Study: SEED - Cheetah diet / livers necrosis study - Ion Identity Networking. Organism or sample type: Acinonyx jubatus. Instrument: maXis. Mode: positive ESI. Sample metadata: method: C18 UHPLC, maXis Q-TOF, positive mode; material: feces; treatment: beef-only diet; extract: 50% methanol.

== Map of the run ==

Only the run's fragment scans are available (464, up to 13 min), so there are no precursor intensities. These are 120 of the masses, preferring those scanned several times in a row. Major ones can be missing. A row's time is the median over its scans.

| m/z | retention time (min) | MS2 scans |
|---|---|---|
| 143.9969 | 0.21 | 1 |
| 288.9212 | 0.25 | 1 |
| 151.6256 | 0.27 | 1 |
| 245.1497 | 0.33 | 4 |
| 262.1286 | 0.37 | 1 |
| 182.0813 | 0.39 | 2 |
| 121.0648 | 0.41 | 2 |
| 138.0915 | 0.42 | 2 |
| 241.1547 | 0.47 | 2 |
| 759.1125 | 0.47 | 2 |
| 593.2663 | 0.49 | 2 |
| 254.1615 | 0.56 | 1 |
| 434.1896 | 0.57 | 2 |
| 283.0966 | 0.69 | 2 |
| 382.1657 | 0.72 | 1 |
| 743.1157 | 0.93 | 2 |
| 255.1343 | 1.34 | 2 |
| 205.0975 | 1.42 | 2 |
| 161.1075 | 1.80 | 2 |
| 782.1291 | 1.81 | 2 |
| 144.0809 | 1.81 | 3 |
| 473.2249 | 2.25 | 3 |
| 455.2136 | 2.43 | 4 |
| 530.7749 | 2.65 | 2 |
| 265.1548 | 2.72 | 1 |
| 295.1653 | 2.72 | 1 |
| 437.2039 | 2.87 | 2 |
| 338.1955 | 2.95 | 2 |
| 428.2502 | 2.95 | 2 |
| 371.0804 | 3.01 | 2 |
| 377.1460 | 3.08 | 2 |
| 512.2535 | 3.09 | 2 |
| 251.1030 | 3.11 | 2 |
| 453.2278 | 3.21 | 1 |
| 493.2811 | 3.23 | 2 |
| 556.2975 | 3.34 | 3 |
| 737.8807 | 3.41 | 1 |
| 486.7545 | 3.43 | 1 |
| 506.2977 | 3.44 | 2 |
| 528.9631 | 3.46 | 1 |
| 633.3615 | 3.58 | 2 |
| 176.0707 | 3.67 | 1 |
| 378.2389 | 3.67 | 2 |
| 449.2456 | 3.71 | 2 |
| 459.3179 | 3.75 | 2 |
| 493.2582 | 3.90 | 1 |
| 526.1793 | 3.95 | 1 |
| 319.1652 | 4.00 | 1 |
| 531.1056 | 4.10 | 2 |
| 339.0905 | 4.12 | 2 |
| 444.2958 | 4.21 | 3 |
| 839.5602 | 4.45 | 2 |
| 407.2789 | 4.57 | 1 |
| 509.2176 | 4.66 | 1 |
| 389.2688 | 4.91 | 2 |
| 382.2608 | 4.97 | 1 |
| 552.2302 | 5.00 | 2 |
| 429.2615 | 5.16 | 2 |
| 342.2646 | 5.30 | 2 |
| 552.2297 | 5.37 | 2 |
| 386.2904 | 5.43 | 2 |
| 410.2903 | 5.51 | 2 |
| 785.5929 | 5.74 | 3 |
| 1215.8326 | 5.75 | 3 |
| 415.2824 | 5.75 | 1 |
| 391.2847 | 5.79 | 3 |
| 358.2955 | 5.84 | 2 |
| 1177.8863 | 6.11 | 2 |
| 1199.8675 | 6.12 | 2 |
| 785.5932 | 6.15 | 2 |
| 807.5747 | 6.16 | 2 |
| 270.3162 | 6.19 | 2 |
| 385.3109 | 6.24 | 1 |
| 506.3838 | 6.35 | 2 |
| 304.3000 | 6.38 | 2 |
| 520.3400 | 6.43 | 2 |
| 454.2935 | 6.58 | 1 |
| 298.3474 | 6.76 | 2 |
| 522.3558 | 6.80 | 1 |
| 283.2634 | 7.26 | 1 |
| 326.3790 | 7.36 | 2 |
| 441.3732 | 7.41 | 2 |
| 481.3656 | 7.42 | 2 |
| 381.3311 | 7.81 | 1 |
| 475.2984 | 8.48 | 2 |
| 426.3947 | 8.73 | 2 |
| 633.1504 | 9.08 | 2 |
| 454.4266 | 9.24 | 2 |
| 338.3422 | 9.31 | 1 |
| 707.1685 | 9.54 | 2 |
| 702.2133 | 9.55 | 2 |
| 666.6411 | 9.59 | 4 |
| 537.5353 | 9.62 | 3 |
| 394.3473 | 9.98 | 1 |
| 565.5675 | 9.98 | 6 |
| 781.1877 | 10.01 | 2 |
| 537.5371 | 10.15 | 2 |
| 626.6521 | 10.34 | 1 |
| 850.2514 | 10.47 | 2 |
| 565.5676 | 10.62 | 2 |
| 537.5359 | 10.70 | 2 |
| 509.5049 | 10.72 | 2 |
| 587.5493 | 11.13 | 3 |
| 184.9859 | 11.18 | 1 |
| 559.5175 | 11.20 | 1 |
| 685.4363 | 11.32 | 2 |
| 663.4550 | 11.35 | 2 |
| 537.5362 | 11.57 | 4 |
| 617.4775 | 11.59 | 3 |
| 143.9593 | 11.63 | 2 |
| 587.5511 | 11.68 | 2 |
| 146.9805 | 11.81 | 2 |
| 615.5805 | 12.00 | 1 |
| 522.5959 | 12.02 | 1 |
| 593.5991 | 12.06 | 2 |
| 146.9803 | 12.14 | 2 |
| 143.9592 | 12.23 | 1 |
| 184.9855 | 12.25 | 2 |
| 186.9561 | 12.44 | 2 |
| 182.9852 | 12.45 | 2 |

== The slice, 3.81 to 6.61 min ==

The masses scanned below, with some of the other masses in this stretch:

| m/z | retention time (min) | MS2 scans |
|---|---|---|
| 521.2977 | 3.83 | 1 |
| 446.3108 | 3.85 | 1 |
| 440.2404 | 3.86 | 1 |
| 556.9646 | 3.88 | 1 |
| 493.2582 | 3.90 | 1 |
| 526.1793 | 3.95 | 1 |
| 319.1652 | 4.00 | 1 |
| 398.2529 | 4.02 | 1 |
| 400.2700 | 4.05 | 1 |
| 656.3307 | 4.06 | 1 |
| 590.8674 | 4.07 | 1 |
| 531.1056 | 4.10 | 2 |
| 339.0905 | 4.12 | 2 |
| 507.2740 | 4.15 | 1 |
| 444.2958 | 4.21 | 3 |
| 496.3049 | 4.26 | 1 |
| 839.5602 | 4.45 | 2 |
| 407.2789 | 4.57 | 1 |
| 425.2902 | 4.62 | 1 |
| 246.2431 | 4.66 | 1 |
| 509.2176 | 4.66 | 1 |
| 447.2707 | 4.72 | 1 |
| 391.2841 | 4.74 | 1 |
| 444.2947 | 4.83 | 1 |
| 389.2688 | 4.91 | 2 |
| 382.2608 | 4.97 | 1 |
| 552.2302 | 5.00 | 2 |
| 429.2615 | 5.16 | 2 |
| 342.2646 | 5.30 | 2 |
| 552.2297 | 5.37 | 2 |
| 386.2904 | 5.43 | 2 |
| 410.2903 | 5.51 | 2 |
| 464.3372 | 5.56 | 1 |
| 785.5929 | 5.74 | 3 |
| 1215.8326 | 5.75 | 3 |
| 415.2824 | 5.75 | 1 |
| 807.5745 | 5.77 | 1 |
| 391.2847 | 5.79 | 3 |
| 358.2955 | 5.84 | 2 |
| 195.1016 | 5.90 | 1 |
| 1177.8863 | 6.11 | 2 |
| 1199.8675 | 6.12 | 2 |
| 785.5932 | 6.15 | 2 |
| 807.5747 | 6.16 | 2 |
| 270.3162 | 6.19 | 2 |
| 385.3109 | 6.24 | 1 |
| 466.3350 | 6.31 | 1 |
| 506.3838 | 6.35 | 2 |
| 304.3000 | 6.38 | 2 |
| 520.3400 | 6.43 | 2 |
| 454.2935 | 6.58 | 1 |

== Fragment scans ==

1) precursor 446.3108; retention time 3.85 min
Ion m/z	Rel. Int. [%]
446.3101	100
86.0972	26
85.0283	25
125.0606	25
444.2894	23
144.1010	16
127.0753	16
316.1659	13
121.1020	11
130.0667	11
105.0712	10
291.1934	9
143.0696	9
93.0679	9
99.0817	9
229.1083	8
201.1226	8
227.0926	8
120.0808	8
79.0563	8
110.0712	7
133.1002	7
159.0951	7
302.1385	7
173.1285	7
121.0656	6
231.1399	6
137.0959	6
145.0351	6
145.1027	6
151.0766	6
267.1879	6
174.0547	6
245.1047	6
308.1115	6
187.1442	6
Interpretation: Tentative composition C23H44NO7+. A better scan would help confirm this.

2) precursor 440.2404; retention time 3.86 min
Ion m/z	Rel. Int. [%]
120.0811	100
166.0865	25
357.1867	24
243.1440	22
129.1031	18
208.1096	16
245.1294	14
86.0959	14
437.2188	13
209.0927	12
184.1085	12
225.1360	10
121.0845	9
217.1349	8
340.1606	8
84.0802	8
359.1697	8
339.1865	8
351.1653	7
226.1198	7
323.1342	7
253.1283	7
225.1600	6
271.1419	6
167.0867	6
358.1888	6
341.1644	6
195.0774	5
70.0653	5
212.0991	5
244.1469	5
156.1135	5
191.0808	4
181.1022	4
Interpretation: Small ions: 166.0865 C9H12NO2+, 120.0811 C8H10N+, 86.0959 C5H12N+, 84.0802 C5H10N+, 70.0653 C4H8N+. Commonly read as 120.0811 (phenylalanine immonium), though other structures fit. No confident formula. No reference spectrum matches.

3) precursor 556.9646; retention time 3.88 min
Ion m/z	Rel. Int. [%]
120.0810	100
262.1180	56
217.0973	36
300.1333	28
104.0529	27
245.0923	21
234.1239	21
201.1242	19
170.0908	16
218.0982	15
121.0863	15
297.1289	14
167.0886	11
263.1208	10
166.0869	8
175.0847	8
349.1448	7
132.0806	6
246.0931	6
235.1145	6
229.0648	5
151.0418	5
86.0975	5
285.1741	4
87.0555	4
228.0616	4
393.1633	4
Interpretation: Small ions: 166.0869 C9H12NO2+, 132.0806 C9H10N+, 120.0810 C8H10N+. Commonly read as 120.0810 (phenylalanine immonium), though other structures fit. No confident formula. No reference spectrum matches.

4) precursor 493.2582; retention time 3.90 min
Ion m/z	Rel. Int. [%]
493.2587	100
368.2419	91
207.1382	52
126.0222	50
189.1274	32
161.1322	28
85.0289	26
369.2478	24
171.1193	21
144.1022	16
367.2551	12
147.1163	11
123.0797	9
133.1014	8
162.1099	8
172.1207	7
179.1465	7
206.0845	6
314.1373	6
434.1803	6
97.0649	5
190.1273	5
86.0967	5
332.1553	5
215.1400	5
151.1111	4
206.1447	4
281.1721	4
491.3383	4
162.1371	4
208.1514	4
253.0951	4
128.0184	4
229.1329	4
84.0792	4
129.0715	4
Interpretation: Small ions: 161.1322 C12H17+, 147.1163 C11H15+, 144.1022 C7H14NO2+, 133.1014 C10H13+, 97.0649 C6H9O+, 86.0967 C5H12N+, 85.0289 C4H5O2+. Tentative formulas, best first: C22H41N2O8S+ 0.45. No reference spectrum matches.

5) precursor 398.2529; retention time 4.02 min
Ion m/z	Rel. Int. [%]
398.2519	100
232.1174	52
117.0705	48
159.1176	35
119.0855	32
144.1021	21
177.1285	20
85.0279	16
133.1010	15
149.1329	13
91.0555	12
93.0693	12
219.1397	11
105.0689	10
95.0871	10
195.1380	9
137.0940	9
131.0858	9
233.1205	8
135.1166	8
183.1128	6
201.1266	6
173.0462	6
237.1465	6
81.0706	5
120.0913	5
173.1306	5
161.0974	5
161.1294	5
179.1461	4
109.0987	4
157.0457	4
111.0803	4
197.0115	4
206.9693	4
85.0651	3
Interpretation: Likely formula C21H35NO6 ([M+H]+, ion C21H36NO6+). (p = 0.75).
Peak formulas, by exact mass: 81.0706 C6H9+; 85.0279 C4H5O2+; 85.0651 C5H9O+; 93.0693 C7H9+; 111.0803 C7H11O+; 117.0705 C9H9+; 119.0855 C9H11+; 131.0858 C10H11+; 133.1010 C10H13+; 135.1166 C10H15+; 144.1021 C7H14NO2+; 149.1329 C11H17+; 159.1176 C12H15+; 173.0462 C10H7NO2+•; 195.1380 C12H19O2+; 201.1266 C14H17O+; 232.1174 C10H18NO5+; 398.2519 precursor

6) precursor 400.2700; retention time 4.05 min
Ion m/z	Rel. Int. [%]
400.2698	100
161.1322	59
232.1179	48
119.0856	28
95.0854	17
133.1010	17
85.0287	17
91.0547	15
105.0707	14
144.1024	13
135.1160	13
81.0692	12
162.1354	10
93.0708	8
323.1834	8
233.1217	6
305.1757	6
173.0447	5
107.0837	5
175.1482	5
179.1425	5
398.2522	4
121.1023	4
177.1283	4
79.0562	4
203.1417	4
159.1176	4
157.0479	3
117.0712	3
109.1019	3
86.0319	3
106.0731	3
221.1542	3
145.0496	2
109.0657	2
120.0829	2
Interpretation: Tentatively the lipid CAR 14:2;O2 (C21H37NO6, [M+H]+). (p = 0.82).
Peak formulas, by exact mass: 81.0692 C6H9+; 85.0287 C4H5O2+; 91.0547 C7H7+; 93.0708 C7H9+; 95.0854 C7H11+; 105.0707 C8H9+; 109.0657 C7H9O+; 109.1019 C8H13+; 119.0856 C9H11+; 133.1010 C10H13+; 135.1160 C10H15+; 144.1024 C7H14NO2+; 145.0496 C6H9O4+; 159.1176 C12H15+; 161.1322 C12H17+; 173.0447 C7H9O5+; 175.1482 C13H19+; 177.1283 C12H17O+; 179.1425 C12H19O+; 221.1542 C14H21O2+; 232.1179 C10H18NO5+; 305.1757 C18H25O4+; 400.2698 precursor

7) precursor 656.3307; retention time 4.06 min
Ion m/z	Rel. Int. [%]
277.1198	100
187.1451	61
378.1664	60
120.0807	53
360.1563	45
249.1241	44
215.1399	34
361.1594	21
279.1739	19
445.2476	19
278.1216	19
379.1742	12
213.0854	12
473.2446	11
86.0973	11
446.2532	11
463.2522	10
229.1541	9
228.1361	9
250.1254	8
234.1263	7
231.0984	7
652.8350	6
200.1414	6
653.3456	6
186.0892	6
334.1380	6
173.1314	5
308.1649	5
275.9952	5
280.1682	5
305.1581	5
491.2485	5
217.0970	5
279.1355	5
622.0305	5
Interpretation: Likely formula C33H45N5O9 ([M+H]+, ion C33H46N5O9+). (p = 0.97). Likely class: Carboxylic acids and derivatives.
Candidates for C33H45N5O9 [M+H]+, with the chance of each: 0.12 CCC(C)C(NC(=O)C(NC(=O)C(CCC(=O)O)NC(=O)C(N)Cc1ccccc1)C(C)O)C(=O)NC(Cc1ccccc1)C(=O)O (in silico); 0.07 CC(C)CC(NC(=O)C(NC(=O)C(CCC(=O)O)NC(=O)C(N)Cc1ccccc1)C(C)O)C(=O)NC(Cc1ccccc1)C(=O)O (in silico); 0.81 none of these
Peak formulas, by exact mass: 86.0973 C5H12N+; 120.0807 C8H10N+; 187.1451 C9H19N2O2+; 215.1399 C10H19N2O3+; 217.0970 C12H13N2O2+; 229.1541 C11H21N2O3+; 231.0984 C9H15N2O5+; 249.1241 C13H17N2O3+; 279.1739 C20H23O+; 308.1649 C20H22NO2+; 360.1563 C18H22N3O5+; 378.1664 C18H24N3O6+; 445.2476 C28H33N2O3+; 446.2532 C25H36NO6+; 473.2446 C29H33N2O4+; 491.2485 C24H35N4O7+

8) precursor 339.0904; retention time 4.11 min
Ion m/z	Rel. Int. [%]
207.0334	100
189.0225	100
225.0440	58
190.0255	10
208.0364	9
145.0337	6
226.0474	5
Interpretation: Likely siloxane background ion. (p = 0.95)

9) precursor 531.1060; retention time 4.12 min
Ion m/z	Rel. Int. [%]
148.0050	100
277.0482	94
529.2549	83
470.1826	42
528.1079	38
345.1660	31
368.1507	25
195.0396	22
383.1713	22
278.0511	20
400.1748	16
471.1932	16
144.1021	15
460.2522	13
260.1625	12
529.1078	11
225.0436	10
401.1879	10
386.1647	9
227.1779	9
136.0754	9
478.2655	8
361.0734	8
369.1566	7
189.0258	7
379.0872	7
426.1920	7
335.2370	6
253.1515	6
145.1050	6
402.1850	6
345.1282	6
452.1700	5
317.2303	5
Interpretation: Composition C30H20NaO8+; not identified further. A better scan would help confirm this. Some main peaks are unassigned, so the spectrum may be mixed.

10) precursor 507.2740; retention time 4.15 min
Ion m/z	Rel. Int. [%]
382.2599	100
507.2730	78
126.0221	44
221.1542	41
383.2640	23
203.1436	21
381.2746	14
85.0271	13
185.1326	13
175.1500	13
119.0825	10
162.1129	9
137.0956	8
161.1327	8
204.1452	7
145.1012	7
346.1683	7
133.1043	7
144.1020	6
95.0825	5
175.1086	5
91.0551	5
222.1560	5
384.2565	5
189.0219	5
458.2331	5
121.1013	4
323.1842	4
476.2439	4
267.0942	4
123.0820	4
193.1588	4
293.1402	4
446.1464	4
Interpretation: Tentative composition C23H43N2O8S+. (p = 0.51).
Peak formulas, by exact mass: 91.0551 C7H7+; 119.0825 C4H11N2O2+; 121.1013 C9H13+; 126.0221 C2H8NO3S+; 133.1043 C7H17S+; 137.0956 C9H13O+; 144.1020 C7H14NO2+; 145.1012 C11H13+; 161.1327 C12H17+; 162.1129 C7H16NO3+; 175.1086 C7H15N2O3+; 185.1326 C14H17+; 189.0219 C7H9O4S+; 193.1588 C13H21O+; 203.1436 C14H19O+; 221.1542 C14H21O2+; 267.0942 C16H15N2S+; 323.1842 C18H27O5+; 346.1683 C16H28NO5S+; 381.2746 C21H37N2O4+; 382.2599 C21H36NO5+; 384.2565 C21H38NO3S+; 507.2730 precursor

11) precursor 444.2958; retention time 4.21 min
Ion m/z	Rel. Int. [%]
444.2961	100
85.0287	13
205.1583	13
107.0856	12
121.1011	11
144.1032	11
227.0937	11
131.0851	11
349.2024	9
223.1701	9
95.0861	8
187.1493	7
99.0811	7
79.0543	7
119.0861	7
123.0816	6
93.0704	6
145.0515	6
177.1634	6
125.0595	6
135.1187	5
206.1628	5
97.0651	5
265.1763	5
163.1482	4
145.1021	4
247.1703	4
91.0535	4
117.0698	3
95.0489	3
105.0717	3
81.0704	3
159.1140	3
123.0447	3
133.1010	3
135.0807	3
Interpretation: Tentative composition C23H42NO7+. (p = 0.69).
Peak formulas, by exact mass: 79.0543 C6H7+; 81.0704 C6H9+; 85.0287 C4H5O2+; 91.0535 C7H7+; 93.0704 C7H9+; 95.0489 C6H7O+; 95.0861 C7H11+; 97.0651 C6H9O+; 99.0811 C6H11O+; 107.0856 C8H11+; 117.0698 C9H9+; 119.0861 C9H11+; 121.1011 C9H13+; 123.0447 C7H7O2+; 125.0595 C7H9O2+; 131.0851 C10H11+; 133.1010 C10H13+; 135.0807 C9H11O+; 145.0515 C9H7NO+•; 145.1021 C11H13+; 163.1482 C12H19+; 177.1634 C13H21+; 205.1583 C14H21O+; 223.1701 C14H23O2+; 227.0937 C14H13NO2+•; 349.2024 C20H29O5+; 444.2961 precursor

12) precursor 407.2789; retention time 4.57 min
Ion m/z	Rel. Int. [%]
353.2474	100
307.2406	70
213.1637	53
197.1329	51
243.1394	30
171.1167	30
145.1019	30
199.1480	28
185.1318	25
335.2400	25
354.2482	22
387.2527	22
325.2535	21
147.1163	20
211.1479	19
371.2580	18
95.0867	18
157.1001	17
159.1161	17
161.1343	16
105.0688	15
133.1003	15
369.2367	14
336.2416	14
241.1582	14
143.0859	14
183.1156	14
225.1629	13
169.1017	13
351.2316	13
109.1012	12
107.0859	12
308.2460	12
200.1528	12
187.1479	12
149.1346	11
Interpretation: [M+H]+ of C24H38O5, probably 3-alpha-7-beta-12-keto, CC(CCC(=O)O)C1CCC2C3C(O)CC4CC(O)CCC4(C)C3CC(=O)C12C. (p = 0.76).
Candidates for C24H38O5 [M+H]+, with the chance of each: 0.76 3-alpha-7-beta-12-keto, CC(CCC(=O)O)C1CCC2C3C(O)CC4CC(O)CCC4(C)C3CC(=O)C12C; 0.03 CC(CCC(=O)O)C1CC(=O)C2C3CCC4CC(O)CCC4(C)C3CC(O)C12C; 0.21 none of these
Peak formulas, by exact mass: 107.0859 C8H11+; 109.1012 C8H13+; 133.1003 C10H13+; 143.0859 C11H11+; 145.1019 C11H13+; 147.1163 C11H15+; 159.1161 C12H15+; 169.1017 C13H13+; 171.1167 C13H15+; 185.1318 C14H17+; 187.1479 C14H19+; 197.1329 C15H17+; 199.1480 C15H19+; 211.1479 C16H19+; 213.1637 C16H21+; 325.2535 C23H33O+; 353.2474 C24H33O2+ (3 H2O lost); 371.2580 C24H35O3+ (2 H2O lost)

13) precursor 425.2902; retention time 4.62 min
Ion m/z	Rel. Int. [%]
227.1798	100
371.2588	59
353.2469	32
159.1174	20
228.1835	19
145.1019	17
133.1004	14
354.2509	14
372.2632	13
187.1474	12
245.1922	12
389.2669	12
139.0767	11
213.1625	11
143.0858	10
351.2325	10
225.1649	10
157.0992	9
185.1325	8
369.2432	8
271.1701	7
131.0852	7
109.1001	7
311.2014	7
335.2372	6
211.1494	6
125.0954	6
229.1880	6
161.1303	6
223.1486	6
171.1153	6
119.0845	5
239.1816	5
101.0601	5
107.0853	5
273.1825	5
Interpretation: Likely formula C24H40O6 ([M+H]+, ion C24H41O6+). (p = 0.92). Likely class: Steroids and steroid derivatives.
Candidates for C24H40O6 [M+H]+, with the chance of each: 0.17 CC(CCC(=O)O)C1CCC2C3C(O)C(O)C4CC(O)CCC4(C)C3CC(O)C12C; 0.12 CC(CCC(=O)O)C1(O)CCC2C3C(O)CC4CC(O)CCC4(C)C3CC(O)C21C; 0.08 CC(CCC(=O)O)C1C(O)CC2C3C(O)CC4CC(O)CCC4(C)C3CC(O)C21C; 0.08 1beta-Hydroxycholic acid, CC(CCC(=O)O)C1CCC2C3C(O)CC4CC(O)CC(O)C4(C)C3CC(O)C12C; 0.55 none of these
Peak formulas, by exact mass: 101.0601 C5H9O2+; 107.0853 C8H11+; 125.0954 C8H13O+; 131.0852 C10H11+; 133.1004 C10H13+; 143.0858 C11H11+; 145.1019 C11H13+; 159.1174 C12H15+; 185.1325 C14H17+; 187.1474 C14H19+; 223.1486 C17H19+; 227.1798 C17H23+; 311.2014 C21H27O2+; 335.2372 C24H31O+; 353.2469 C24H33O2+; 371.2588 C24H35O3+ (3 H2O lost)

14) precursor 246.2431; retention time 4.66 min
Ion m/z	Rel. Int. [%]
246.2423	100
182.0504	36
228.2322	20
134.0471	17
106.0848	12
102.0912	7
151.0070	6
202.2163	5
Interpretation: Tentative composition C14H32NO2+.

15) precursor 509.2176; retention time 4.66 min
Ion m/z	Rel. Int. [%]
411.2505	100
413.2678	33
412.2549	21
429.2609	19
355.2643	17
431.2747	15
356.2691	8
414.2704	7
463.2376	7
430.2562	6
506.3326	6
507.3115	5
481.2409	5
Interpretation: Tentative composition C24H38NaO8S+. This spectrum alone may not be enough to confirm it. (p = 0.68).
Candidates for C24H38O8S [M+Na]+, with the chance of each: 0.08 CC(CCC(=O)O)C1CCC2C3C(O)CC4CC(OS(=O)(=O)O)CCC4(C)C3CC(=O)C12C (in silico); 0.08 CC(CCC(=O)O)C1CCC2C3C(OS(=O)(=O)O)CC4CC(=O)CCC4(C)C3CC(O)C12C; 0.84 none of these
Peak formulas, by exact mass: 411.2505 C24H36NaO4+ (H2O4S lost); 413.2678 C24H38NaO4+ (O4S lost); 429.2609 C24H38NaO5+ (SO3 lost)

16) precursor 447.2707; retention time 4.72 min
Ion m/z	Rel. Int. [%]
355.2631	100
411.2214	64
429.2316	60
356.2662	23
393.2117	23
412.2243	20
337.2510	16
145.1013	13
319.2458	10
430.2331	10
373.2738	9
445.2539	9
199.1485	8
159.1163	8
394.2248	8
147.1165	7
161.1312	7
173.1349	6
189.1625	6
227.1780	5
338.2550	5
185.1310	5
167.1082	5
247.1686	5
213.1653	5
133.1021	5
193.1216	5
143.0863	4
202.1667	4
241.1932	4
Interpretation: Small ions: 159.1163 C12H15+, 147.1165 C11H15+, 145.1013 C11H13+. No confident formula. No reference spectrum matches.

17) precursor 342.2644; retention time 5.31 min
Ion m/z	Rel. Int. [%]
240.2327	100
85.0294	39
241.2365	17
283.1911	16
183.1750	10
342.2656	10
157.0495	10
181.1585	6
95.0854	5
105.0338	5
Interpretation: Composition C19H36NO4+; not identified further. (p = 1.00). Likely class: Fatty Acyls.
Peak formulas, by exact mass: 85.0294 C4H5O2+; 95.0854 C7H11+; 105.0338 C7H5O+; 157.0495 C7H9O4+; 181.1585 C12H21O+; 183.1750 C12H23O+; 240.2327 C15H30NO+; 283.1911 C16H27O4+ (C3H9N lost); 342.2656 precursor

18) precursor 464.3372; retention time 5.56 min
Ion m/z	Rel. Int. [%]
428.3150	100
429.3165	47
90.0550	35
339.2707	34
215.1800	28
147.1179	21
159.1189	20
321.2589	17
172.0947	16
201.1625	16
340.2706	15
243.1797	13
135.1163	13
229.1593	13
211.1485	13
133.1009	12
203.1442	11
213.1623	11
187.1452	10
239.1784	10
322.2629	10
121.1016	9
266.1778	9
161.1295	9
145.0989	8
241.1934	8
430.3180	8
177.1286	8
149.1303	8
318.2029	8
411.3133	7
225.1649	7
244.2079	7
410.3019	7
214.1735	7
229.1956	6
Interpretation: Likely formula C27H45NO5 ([M+H]+, ion C27H46NO5+). (p = 0.90). Likely class: Steroids and steroid derivatives.
Candidates for C27H45NO5 [M+H]+, with the chance of each: 0.09 Sarcoursodeoxycholic acid, CC(CCC(=O)N(C)CC(=O)O)C1CCC2C3C(O)CC4CC(O)CCC4(C)C3CCC12C; 0.08 CC(CCC(=O)NC(C=O)CO)C1CCC2C3CCC4CC(O)CCC4(C)C3CC(O)C12C; 0.06 Ala-DCA, CC(NC(=O)CCC(C)C1CCC2C3CCC4CC(O)CCC4(C)C3CC(O)C12C)C(=O)O; 0.77 none of these
Peak formulas, by exact mass: 90.0550 C3H8NO2+; 121.1016 C9H13+; 133.1009 C10H13+; 135.1163 C10H15+; 211.1485 C16H19+; 215.1800 C16H23+; 229.1593 C16H21O+; 229.1956 C17H25+; 321.2589 C24H33+; 428.3150 C27H42NO3+ (2 H2O lost)

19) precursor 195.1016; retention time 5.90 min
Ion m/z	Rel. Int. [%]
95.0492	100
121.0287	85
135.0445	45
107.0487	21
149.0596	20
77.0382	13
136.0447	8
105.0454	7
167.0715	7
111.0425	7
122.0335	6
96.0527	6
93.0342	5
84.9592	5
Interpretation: Likely formula C11H14O3 ([M+H]+, ion C11H15O3+). (p = 0.98).
Candidates for C11H14O3 [M+H]+, with the chance of each: 0.17 Ethyl 4-ethoxybenzoate, CCOC(=O)c1ccc(OCC)cc1; 0.03 1-(4-ethoxyphenyl)-2-methoxyethanone, CCOc1ccc(C(=O)COC)cc1; 0.80 none of these
Peak formulas, by exact mass: 77.0382 C6H5+; 93.0342 C6H5O+; 95.0492 C6H7O+; 107.0487 C7H7O+ (C4H8O2 lost); 121.0287 C7H5O2+ (C4H10O lost); 135.0445 C8H7O2+ (C3H8O lost); 149.0596 C9H9O2+ (C2H6O lost)

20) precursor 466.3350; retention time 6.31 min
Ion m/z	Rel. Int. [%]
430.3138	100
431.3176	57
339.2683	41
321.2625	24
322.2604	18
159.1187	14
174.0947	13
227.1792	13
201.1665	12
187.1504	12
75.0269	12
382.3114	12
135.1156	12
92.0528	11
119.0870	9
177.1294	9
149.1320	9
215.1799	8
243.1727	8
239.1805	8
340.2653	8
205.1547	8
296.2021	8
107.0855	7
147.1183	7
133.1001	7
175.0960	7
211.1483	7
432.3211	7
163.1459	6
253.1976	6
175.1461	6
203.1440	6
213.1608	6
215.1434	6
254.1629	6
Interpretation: Tentatively CSCCNC(=O)CCC(C)C1CCC2C3CCC4CC(O)CCC4(C)C3CC(O)C12C (C27H47NO3S, [M+H]+). (p = 0.54). Likely class: Steroids and steroid derivatives.
Candidates for C27H47NO3S [M+H]+, with the chance of each: 0.54 CSCCNC(=O)CCC(C)C1CCC2C3CCC4CC(O)CCC4(C)C3CC(O)C12C; 0.06 CSCCNC(=O)CCC(C)C1CCC2C3C(O)CC4CC(O)CCC4(C)C3CCC12C; 0.40 none of these
Peak formulas, by exact mass: 75.0269 C3H7S+; 92.0528 C3H10NS+; 107.0855 C8H11+; 149.1320 C11H17+; 174.0947 C8H16NOS+; 201.1665 C12H25S+; 203.1440 C14H19O+; 211.1483 C16H19+; 215.1434 C15H19O+; 215.1799 C16H23+; 227.1792 C17H23+; 253.1976 C16H29S+; 339.2683 C24H35O+; 382.3114 C26H40NO+; 430.3138 C27H44NOS+ (2 H2O lost)

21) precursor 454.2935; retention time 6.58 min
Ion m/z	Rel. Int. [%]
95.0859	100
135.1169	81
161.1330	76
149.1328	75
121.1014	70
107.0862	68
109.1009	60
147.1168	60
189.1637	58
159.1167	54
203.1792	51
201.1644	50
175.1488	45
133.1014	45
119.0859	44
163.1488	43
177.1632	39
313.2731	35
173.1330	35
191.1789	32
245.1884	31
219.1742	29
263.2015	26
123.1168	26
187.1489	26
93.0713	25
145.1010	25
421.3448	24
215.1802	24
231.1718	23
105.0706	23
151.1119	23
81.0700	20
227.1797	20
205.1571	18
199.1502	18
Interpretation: Level 3: LPE 16:0 | C21H44NO7P | [M+H]+.
Peak formulas, by exact mass: 81.0700 C6H9+; 95.0859 C7H11+; 105.0706 C8H9+; 107.0862 C8H11+; 109.1009 C8H13+; 119.0859 C9H11+; 121.1014 C9H13+; 123.1168 C9H15+; 133.1014 C10H13+; 135.1169 C10H15+; 145.1010 C11H13+; 147.1168 C11H15+; 149.1328 C11H17+; 151.1119 C10H15O+; 159.1167 C12H15+; 161.1330 C12H17+; 163.1488 C12H19+; 173.1330 C13H17+; 175.1488 C13H19+; 177.1632 C13H21+; 187.1489 C14H19+; 189.1637 C14H21+; 191.1789 C14H23+; 201.1644 C15H21+; 203.1792 C15H23+; 215.1802 C16H23+; 219.1742 C15H23O+; 227.1797 C17H23+; 313.2731 C19H37O3+

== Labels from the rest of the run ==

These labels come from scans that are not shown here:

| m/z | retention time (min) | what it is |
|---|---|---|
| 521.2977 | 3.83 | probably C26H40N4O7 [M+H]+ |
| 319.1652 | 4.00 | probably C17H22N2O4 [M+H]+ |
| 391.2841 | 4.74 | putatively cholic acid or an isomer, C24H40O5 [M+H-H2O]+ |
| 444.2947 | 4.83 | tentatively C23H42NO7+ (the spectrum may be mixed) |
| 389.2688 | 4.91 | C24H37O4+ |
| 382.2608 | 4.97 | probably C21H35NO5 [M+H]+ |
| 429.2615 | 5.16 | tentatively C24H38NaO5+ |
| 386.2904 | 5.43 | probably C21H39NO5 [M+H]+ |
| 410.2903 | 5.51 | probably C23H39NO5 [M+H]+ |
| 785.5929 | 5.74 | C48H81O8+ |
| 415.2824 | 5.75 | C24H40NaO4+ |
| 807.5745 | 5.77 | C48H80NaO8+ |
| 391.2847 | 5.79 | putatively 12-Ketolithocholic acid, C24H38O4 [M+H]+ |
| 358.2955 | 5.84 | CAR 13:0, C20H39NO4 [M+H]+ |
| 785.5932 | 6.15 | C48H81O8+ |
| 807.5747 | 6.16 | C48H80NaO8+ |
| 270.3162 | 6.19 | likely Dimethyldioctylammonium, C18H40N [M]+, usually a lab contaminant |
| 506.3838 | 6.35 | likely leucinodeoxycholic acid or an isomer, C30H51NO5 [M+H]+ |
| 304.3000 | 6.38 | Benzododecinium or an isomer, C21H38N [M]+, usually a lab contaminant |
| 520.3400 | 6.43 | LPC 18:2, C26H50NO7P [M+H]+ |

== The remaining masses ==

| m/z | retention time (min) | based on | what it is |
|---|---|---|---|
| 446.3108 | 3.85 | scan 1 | tentatively C23H44NO7+ |
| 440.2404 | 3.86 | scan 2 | no label |
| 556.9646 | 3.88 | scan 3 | no label |
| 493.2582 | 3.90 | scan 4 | no label |
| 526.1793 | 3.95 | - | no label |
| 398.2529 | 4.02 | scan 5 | probably C21H35NO6 [M+H]+ |
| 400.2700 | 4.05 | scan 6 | tentatively CAR 14:2;O2, C21H37NO6 [M+H]+ |
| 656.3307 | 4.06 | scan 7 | probably C33H45N5O9 [M+H]+ |
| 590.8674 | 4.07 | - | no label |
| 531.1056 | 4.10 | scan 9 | probably C30H20NaO8+ (the spectrum may be mixed) |
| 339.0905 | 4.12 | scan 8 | probably a siloxane background ion |
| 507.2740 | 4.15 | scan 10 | tentatively C23H43N2O8S+ |
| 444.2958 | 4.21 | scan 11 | tentatively C23H42NO7+ |
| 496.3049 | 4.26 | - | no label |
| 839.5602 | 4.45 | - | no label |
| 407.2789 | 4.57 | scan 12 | likely 3-alpha-7-beta-12-keto, C24H38O5 [M+H]+ |
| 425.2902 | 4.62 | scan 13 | probably C24H40O6 [M+H]+ |
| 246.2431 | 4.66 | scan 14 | tentatively C14H32NO2+ |
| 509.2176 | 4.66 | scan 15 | tentatively C24H38NaO8S+ |
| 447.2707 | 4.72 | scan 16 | no label |
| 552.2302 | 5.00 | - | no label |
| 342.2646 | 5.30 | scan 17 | C19H36NO4+ |
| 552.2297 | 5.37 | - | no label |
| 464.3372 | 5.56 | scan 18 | probably C27H45NO5 [M+H]+ |
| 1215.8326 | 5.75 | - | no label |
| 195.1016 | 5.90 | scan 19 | probably C11H14O3 [M+H]+ |
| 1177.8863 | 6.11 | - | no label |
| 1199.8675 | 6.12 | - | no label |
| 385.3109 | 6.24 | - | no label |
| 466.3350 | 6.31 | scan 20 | tentatively CSCCNC(=O)CCC(C)C1CCC2C3CCC4CC(O)CCC4(C)C3CC(O)C12C, C27H47NO3S [M+H]+ |
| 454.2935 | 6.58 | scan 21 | LPE 16:0, C21H44NO7P [M+H]+ |